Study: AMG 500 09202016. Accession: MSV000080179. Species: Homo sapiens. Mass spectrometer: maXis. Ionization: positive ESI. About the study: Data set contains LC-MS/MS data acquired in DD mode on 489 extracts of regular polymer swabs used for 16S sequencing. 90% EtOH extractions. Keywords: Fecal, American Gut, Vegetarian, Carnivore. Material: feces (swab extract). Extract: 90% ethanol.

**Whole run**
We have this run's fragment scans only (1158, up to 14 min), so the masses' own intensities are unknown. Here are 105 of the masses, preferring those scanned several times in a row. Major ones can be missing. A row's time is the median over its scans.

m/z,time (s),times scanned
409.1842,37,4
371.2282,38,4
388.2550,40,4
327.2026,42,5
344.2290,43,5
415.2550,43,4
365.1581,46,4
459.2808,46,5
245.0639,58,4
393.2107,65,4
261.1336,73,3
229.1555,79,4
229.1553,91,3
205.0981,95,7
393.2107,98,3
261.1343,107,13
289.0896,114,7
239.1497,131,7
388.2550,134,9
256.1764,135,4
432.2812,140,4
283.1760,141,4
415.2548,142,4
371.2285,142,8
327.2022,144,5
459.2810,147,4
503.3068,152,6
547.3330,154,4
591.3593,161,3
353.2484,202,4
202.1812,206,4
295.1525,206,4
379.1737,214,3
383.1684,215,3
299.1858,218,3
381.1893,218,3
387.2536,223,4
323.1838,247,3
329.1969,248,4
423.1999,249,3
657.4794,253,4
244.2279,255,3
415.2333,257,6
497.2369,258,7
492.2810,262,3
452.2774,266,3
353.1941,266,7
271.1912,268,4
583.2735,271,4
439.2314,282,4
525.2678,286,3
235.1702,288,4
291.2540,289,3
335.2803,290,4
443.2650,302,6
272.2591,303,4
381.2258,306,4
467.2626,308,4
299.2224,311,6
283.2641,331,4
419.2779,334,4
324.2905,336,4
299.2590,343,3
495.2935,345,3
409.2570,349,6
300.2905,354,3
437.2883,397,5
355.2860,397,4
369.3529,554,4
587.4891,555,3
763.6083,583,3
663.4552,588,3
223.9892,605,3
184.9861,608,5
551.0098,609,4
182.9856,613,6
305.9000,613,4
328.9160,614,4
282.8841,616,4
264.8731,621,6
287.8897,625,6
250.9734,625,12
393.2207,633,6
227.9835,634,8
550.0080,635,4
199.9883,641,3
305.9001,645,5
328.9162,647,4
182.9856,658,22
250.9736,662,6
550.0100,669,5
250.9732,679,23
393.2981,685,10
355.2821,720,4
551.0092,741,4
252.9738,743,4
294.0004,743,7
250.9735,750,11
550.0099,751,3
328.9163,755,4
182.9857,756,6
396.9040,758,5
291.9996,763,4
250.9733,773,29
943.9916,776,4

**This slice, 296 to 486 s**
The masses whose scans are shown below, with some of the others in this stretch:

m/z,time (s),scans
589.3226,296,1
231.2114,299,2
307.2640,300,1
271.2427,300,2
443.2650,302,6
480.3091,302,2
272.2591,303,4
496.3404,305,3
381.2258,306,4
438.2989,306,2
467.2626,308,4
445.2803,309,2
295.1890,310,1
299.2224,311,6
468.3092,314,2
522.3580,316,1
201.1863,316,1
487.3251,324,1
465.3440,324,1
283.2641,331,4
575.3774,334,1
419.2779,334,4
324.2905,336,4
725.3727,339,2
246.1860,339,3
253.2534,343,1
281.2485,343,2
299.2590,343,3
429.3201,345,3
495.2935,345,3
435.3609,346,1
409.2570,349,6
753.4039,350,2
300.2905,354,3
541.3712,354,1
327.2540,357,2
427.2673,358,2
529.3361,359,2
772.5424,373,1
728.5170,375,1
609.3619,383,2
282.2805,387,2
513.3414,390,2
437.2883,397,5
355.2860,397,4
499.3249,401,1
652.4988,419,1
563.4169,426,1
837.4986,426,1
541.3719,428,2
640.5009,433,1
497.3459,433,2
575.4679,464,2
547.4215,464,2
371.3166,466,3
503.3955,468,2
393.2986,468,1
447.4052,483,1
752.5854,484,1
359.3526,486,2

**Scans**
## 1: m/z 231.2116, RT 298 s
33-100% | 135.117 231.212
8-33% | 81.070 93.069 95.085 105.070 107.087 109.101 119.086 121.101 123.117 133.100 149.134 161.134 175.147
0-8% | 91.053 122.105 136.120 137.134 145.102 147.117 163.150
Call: The ion is C17H27+.
Possible structures for C17H28O [M+H-H2O]+ (probability): OC1(C2CCC3CCCCC3C2)C2CCCCC21: 0.05 | 8-(cyclohepten-1-yl)spiro[4.5]decan-8-ol, OC1(C2=CCCCCC2)CCC2(CCCC2)CC1: 0.05 | di(cycloocten-1-yl)methanol, OC(C1=CCCCCCC1)C1=CCCCCCC1: 0.04 | other: 0.86
Peak formulas, by exact mass: 81.070 C6H9+ (C11H18 lost) | 105.070 C8H9+ (C9H18 lost) | 107.087 C8H11+ (C9H16 lost) | 109.101 C8H13+ (C9H14 lost) | 119.086 C9H11+ (C8H16 lost) | 121.101 C9H13+ (C8H14 lost) | 123.117 C9H15+ (C8H12 lost) | 135.117 C10H15+ (C7H12 lost) | 137.134 C10H17+ (C7H10 lost) | 145.102 C11H13+ (C6H14 lost) | 147.117 C11H15+ (C6H12 lost) | 161.134 C12H17+ (C5H10 lost) | 231.212 C17H27+ precursor

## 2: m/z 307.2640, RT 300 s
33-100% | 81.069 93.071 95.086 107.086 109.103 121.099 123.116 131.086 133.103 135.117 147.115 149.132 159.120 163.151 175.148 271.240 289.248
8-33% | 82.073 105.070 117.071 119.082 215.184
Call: The ion is C20H35O2+.

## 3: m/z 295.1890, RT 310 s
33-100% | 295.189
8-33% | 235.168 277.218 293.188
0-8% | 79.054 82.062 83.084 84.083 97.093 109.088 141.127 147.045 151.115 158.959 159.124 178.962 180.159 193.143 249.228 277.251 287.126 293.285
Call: Neutral losses: C2H4O2 to 235.168. Low-mass fragments fit 79.054 C6H7+. No formula scored well. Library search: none.

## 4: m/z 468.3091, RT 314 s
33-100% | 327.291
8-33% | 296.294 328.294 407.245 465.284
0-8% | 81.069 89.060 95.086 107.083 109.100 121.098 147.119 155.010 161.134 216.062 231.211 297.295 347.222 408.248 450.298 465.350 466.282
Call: lysophosphatidylethanolamine; LPE 17:0; C22H46NO7P; [M+H]+. The spectrum gives chain length, not branching or attachment site.
Peak formulas, by exact mass: 81.069 C6H9+ | 89.060 C4H9O2+ | 95.086 C7H11+ | 155.010 C3H8O5P+ | 327.291 C20H39O3+ (C2H8NO4P lost)

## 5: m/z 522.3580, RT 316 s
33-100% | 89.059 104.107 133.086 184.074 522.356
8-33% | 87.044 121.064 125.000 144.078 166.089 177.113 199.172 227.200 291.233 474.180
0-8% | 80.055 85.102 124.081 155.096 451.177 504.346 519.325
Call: LPC 18:1, C26H52NO7P, [M+H]+; lysophosphatidylcholine by its class-specific fragments.
Peak formulas, by exact mass: 85.102 C6H13+ | 87.044 C4H7O2+ | 104.107 C5H14NO+ | 121.064 C8H9O+ | 125.000 C2H6O4P+ | 184.074 C5H15NO4P+ | 504.346 C26H51NO6P+ (H2O lost) | 522.356 C26H53NO7P+ precursor

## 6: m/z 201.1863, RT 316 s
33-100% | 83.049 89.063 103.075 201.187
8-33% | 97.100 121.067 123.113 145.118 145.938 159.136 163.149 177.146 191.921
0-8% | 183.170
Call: No formula scored well. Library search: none.

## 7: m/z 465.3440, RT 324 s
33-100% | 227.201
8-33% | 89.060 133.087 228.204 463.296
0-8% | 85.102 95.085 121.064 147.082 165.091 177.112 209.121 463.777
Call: Low-mass fragments fit 133.087 C6H13O3+, 89.060 C4H9O2+. Candidate ion formulas, none certain: C24H49O8+ 0.41; C25H45N4O4+ 0.13. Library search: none.

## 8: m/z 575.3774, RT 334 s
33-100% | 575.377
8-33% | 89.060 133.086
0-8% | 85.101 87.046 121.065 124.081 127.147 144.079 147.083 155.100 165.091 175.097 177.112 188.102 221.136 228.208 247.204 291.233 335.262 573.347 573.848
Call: Low-mass fragments fit 133.086 C6H13O3+, 121.065 C8H9O+, 89.060 C4H9O2+. Possible markers: 133.086 (polyethylene glycol unit), 89.060 (polyethylene glycol unit). No formula scored well. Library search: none.

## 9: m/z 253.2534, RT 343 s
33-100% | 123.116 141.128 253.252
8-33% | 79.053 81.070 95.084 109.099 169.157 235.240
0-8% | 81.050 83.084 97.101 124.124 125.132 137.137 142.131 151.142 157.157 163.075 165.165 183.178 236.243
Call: The ion is C17H33O+. May be an in-source fragment.
Peak formulas, by exact mass: 81.070 C6H9+ (C11H24O lost) | 97.101 C7H13+ (C10H20O lost) | 123.116 C9H15+ (C8H18O lost) | 141.128 C9H17O+ (C8H16 lost) | 165.165 C12H21+ (C5H12O lost) | 253.252 C17H33O+ precursor

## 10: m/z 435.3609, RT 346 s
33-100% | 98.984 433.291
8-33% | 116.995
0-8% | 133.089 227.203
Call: [M+H]+ of C24H51O4P; best candidate, uncertain: Tris(2-ethylhexyl)phosphate, CCCCC(CC)COP(=O)(OCC(CC)CCCC)OCC(CC)CCCC. Class: Organic phosphoric acids and derivatives. This scan alone may not settle the call.
Possible structures for C24H51O4P [M+H]+ (probability): Tris(2-ethylhexyl)phosphate, CCCCC(CC)COP(=O)(OCC(CC)CCCC)OCC(CC)CCCC: 0.64 | dodecyl dihexyl phosphate, CCCCCCCCCCCCOP(=O)(OCCCCCC)OCCCCCC: 0.04 | other: 0.32
Peak formulas, by exact mass: 98.984 H4O4P+

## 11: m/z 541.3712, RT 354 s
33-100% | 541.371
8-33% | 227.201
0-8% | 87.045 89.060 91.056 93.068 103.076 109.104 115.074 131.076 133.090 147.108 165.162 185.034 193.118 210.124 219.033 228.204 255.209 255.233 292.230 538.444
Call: Best ion formula, uncertain: C28H54NaO8+. This spectrum alone may not be enough to confirm it.
Possible structures for C28H54O8 [M+Na]+ (probability): CCCCCCCCCCCCCCCCCC(=O)OCCOCCOCCOCCOCC(=O)O: 0.46 | other: 0.54
Peak formulas, by exact mass: 87.045 C4H7O2+ | 103.076 C5H11O2+ | 227.201 C14H27O2+ | 255.233 C16H31O2+ | 541.371 C28H54NaO8+ precursor

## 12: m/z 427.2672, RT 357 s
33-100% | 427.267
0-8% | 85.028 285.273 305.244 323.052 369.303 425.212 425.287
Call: Best ion formula, uncertain: C21H40NaO7+. Another ion of the same compound would help confirm this.

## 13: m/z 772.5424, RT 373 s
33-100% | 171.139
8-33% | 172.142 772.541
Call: Likely CCCCCCCC(=O)OCCOCCOCCOCCOCCOCCOCCOCCOCCOCCOCCOC(=O)CCCCCCC (C38H74O14, [M+NH4]+). Class: Glycerolipids.
Possible structures for C38H74O14 [M+NH4]+ (probability): CCCCCCCC(=O)OCCOCCOCCOCCOCCOCCOCCOCCOCCOCCOCCOC(=O)CCCCCCC: 0.72 | CCCCCCCC(=O)OCCOCCOCCOCCOCCOCCOCCOCCOCCOCCOCCOC(=O)C(CC)CCCC: 0.06 | CCCCC(CC)C(=O)OCCOCCOCCOCCOCCOCCOCCOCCOCCOCCOCCOC(=O)C(CC)CCCC: 0.04 | other: 0.18
Peak formulas, by exact mass: 171.139 C10H19O2+ (piece *CCOC(=O)CCCCCCC) | 772.541 C38H78NO14+ precursor

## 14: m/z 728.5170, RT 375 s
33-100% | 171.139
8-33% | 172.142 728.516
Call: Ion C36H74NO13+, likely [M+NH4]+ of C36H70O13; structure open.
Possible structures for C36H70O13 [M+NH4]+ (probability): CCCCCCCC(=O)OCCOCCOCCOCCOCCOCCOCCOCCOCCOCCOC(=O)CCCCCCC: 0.45 | CCCCCCCC(=O)OCCOCCOCCOCCOCCOCCOCCOCCOCCOCCOC(=O)C(CC)CCCC: 0.15 | CCCCC(CC)C(=O)OCCOCCOCCOCCOCCOCCOCCOCCOCCOCCOC(=O)C(CC)CCCC: 0.04 | other: 0.36
Peak formulas, by exact mass: 171.139 C10H19O2+ | 728.516 C36H74NO13+ precursor

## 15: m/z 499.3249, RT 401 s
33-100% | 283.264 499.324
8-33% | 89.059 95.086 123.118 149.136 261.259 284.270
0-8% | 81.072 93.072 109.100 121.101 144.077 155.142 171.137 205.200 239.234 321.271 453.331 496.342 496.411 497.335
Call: Low-mass fragments fit 144.077 C5H10N3O2+, 121.101 C9H13+, 95.086 C7H11+. No formula scored well. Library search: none.

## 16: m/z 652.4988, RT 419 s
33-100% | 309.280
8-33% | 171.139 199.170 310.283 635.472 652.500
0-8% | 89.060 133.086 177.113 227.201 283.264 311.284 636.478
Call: Ion C34H70NO10+, likely [M+NH4]+ of C34H66O10; structure open. This scan alone may not settle the call.
Possible structures for C34H66O10 [M+NH4]+ (probability): CCCCCCCCCCCC(=O)OCCOCCOCCOCCOCCOCCOCCOC(=O)CCCCCCC: 0.43 | CCCCCCCCCCCC(=O)OCCOCCOCCOCCOCCOCCOCCOC(=O)C(CC)CCCC: 0.17 | other: 0.40
Peak formulas, by exact mass: 171.139 C10H19O2+ | 199.170 C12H23O2+ | 283.264 C18H35O2+ | 309.280 C20H37O2+ | 652.500 C34H70NO10+ precursor

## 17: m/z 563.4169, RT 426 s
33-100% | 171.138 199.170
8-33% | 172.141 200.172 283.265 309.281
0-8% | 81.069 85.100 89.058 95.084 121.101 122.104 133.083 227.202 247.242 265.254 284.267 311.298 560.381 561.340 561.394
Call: Best ion formula, uncertain: C30H59O9+. Another ion of the same compound would help confirm this.
Peak formulas, by exact mass: 171.138 C10H19O2+ | 199.170 C12H23O2+ | 283.265 C18H35O2+ | 309.281 C20H37O2+

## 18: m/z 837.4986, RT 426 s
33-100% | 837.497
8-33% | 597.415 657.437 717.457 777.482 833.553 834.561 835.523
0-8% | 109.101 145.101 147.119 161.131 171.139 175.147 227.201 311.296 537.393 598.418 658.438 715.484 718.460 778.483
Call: Neutral losses: C6H12O6 to 657.437. Low-mass fragments fit 171.139 C10H19O2+, 109.101 C8H13+. No formula scored well. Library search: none.

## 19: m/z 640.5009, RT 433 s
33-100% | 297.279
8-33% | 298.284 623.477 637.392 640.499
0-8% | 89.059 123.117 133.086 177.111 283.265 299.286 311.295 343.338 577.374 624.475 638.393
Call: Ion C33H70NO10+, likely [M+NH4]+ of C33H66O10; structure open. Class: Fatty Acyls.
Possible structures for C33H66O10 [M+NH4]+ (probability): CCCCCCCCCCCCCCCCC(=O)OCCOCCOCCOCCOCCOCCOCCOCCO (in silico): 0.20 | other: 0.80
Peak formulas, by exact mass: 89.059 C4H9O2+ | 133.086 C6H13O3+ | 297.279 C19H37O2+ | 623.477 C33H67O10+ (NH3 lost) | 640.499 C33H70NO10+ precursor

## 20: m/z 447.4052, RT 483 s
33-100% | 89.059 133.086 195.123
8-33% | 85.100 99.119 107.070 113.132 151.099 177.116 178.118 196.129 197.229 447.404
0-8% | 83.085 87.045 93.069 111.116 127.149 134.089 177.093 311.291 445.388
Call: Ion C26H55O5+, likely [M+H]+ of C26H54O5; structure open.
Possible structures for C26H54O5 [M+H]+ (probability): 2-[2-[2-(2-octadecoxyethoxy)ethoxy]ethoxy]ethanol, CCCCCCCCCCCCCCCCCCOCCOCCOCCOCCO: 0.49 | other: 0.51
Peak formulas, by exact mass: 83.085 C6H11+ | 87.045 C4H7O2+ | 93.069 C7H9+ | 107.070 C4H11O3+ | 111.116 C8H15+ | 127.149 C9H19+ | 195.123 C8H19O5+ | 447.404 C26H55O5+ precursor

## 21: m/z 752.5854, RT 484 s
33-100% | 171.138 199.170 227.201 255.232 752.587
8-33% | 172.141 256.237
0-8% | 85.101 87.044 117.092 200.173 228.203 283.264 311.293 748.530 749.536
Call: Ion C40H82NO11+, likely [M+NH4]+ of C40H78O11; structure open. Class: Glycerolipids.
Possible structures for C40H78O11 [M+NH4]+ (probability): CCCCCCCCCCCC(=O)OCCOCCOCCOCCOCCOCCOCCOCCOC(=O)CCCCCCCCCCC: 0.51 | CCCCCCCCCCCCCC(=O)OCCOCCOCCOCCOCCOCCOCCOCCOC(=O)CCCCCCCCC (in silico): 0.06 | other: 0.43
Peak formulas, by exact mass: 171.138 C10H19O2+ | 199.170 C12H23O2+ | 227.201 C14H27O2+ | 255.232 C16H31O2+ | 752.587 C40H82NO11+ precursor

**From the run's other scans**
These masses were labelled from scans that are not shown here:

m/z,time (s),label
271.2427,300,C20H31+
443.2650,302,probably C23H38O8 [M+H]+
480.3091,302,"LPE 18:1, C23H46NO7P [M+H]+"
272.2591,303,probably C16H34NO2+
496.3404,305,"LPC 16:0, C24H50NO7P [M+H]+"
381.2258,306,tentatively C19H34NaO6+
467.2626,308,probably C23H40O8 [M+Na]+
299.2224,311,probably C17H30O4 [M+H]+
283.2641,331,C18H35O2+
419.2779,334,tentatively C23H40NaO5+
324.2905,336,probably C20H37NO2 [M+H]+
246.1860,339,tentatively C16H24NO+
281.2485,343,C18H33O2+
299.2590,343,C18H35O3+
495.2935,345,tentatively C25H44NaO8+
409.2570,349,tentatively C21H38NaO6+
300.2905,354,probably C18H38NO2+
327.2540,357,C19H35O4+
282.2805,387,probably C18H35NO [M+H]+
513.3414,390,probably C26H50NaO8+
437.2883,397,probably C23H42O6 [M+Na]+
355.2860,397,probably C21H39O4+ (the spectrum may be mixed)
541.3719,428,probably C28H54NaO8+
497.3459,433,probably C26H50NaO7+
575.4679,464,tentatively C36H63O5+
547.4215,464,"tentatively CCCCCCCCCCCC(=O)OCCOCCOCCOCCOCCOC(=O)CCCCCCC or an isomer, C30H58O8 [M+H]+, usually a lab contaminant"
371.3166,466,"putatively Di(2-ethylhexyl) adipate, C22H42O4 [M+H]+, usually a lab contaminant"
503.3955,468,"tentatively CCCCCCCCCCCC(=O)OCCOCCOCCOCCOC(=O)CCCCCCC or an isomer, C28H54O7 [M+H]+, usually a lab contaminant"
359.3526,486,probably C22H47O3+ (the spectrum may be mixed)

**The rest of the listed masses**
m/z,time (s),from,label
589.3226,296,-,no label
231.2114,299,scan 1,C17H27+
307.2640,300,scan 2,probably C20H35O2+
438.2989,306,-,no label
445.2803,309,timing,probably [M+H]+ of the molecule that gives 467.2626 (C23H40O8)
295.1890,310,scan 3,no label
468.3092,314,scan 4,"LPE 17:0, C22H46NO7P [M+H]+"
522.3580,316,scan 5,"LPC 18:1, C26H52NO7P [M+H]+"
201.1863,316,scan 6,no label
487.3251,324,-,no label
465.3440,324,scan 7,no label
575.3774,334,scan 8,no label
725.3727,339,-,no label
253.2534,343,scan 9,probably C17H33O+
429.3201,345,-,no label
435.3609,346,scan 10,"tentatively Tris(2-ethylhexyl)phosphate, C24H51O4P [M+H]+, usually a lab contaminant"
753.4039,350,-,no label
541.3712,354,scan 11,tentatively C28H54NaO8+
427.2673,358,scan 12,tentatively C21H40NaO7+
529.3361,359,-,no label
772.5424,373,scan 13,"likely CCCCCCCC(=O)OCCOCCOCCOCCOCCOCCOCCOCCOCCOCCOCCOC(=O)CCCCCCC, C38H74O14 [M+NH4]+, usually a lab contaminant"
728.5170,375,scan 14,probably C36H70O13 [M+NH4]+
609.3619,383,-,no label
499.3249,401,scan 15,no label
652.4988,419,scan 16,probably C34H66O10 [M+NH4]+
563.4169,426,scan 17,tentatively C30H59O9+
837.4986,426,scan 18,no label
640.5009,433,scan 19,probably C33H66O10 [M+NH4]+
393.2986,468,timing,"probably [M+Na]+ of the molecule that gives 371.3166 (putatively Di(2-ethylhexyl) adipate), usually a lab contaminant"
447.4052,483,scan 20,probably C26H54O5 [M+H]+
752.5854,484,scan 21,probably C40H78O11 [M+NH4]+

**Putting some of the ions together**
- At 308 s, 2 masses probably come from one molecule, C23H40O8: 467.2626 [M+Na]+ and 445.2803 [M+H]+.
- At 466 s, 2 masses probably come from one molecule, putatively Di(2-ethylhexyl) adipate (C22H42O4), usually a lab contaminant: 371.3166 [M+H]+ and 393.2986 [M+Na]+.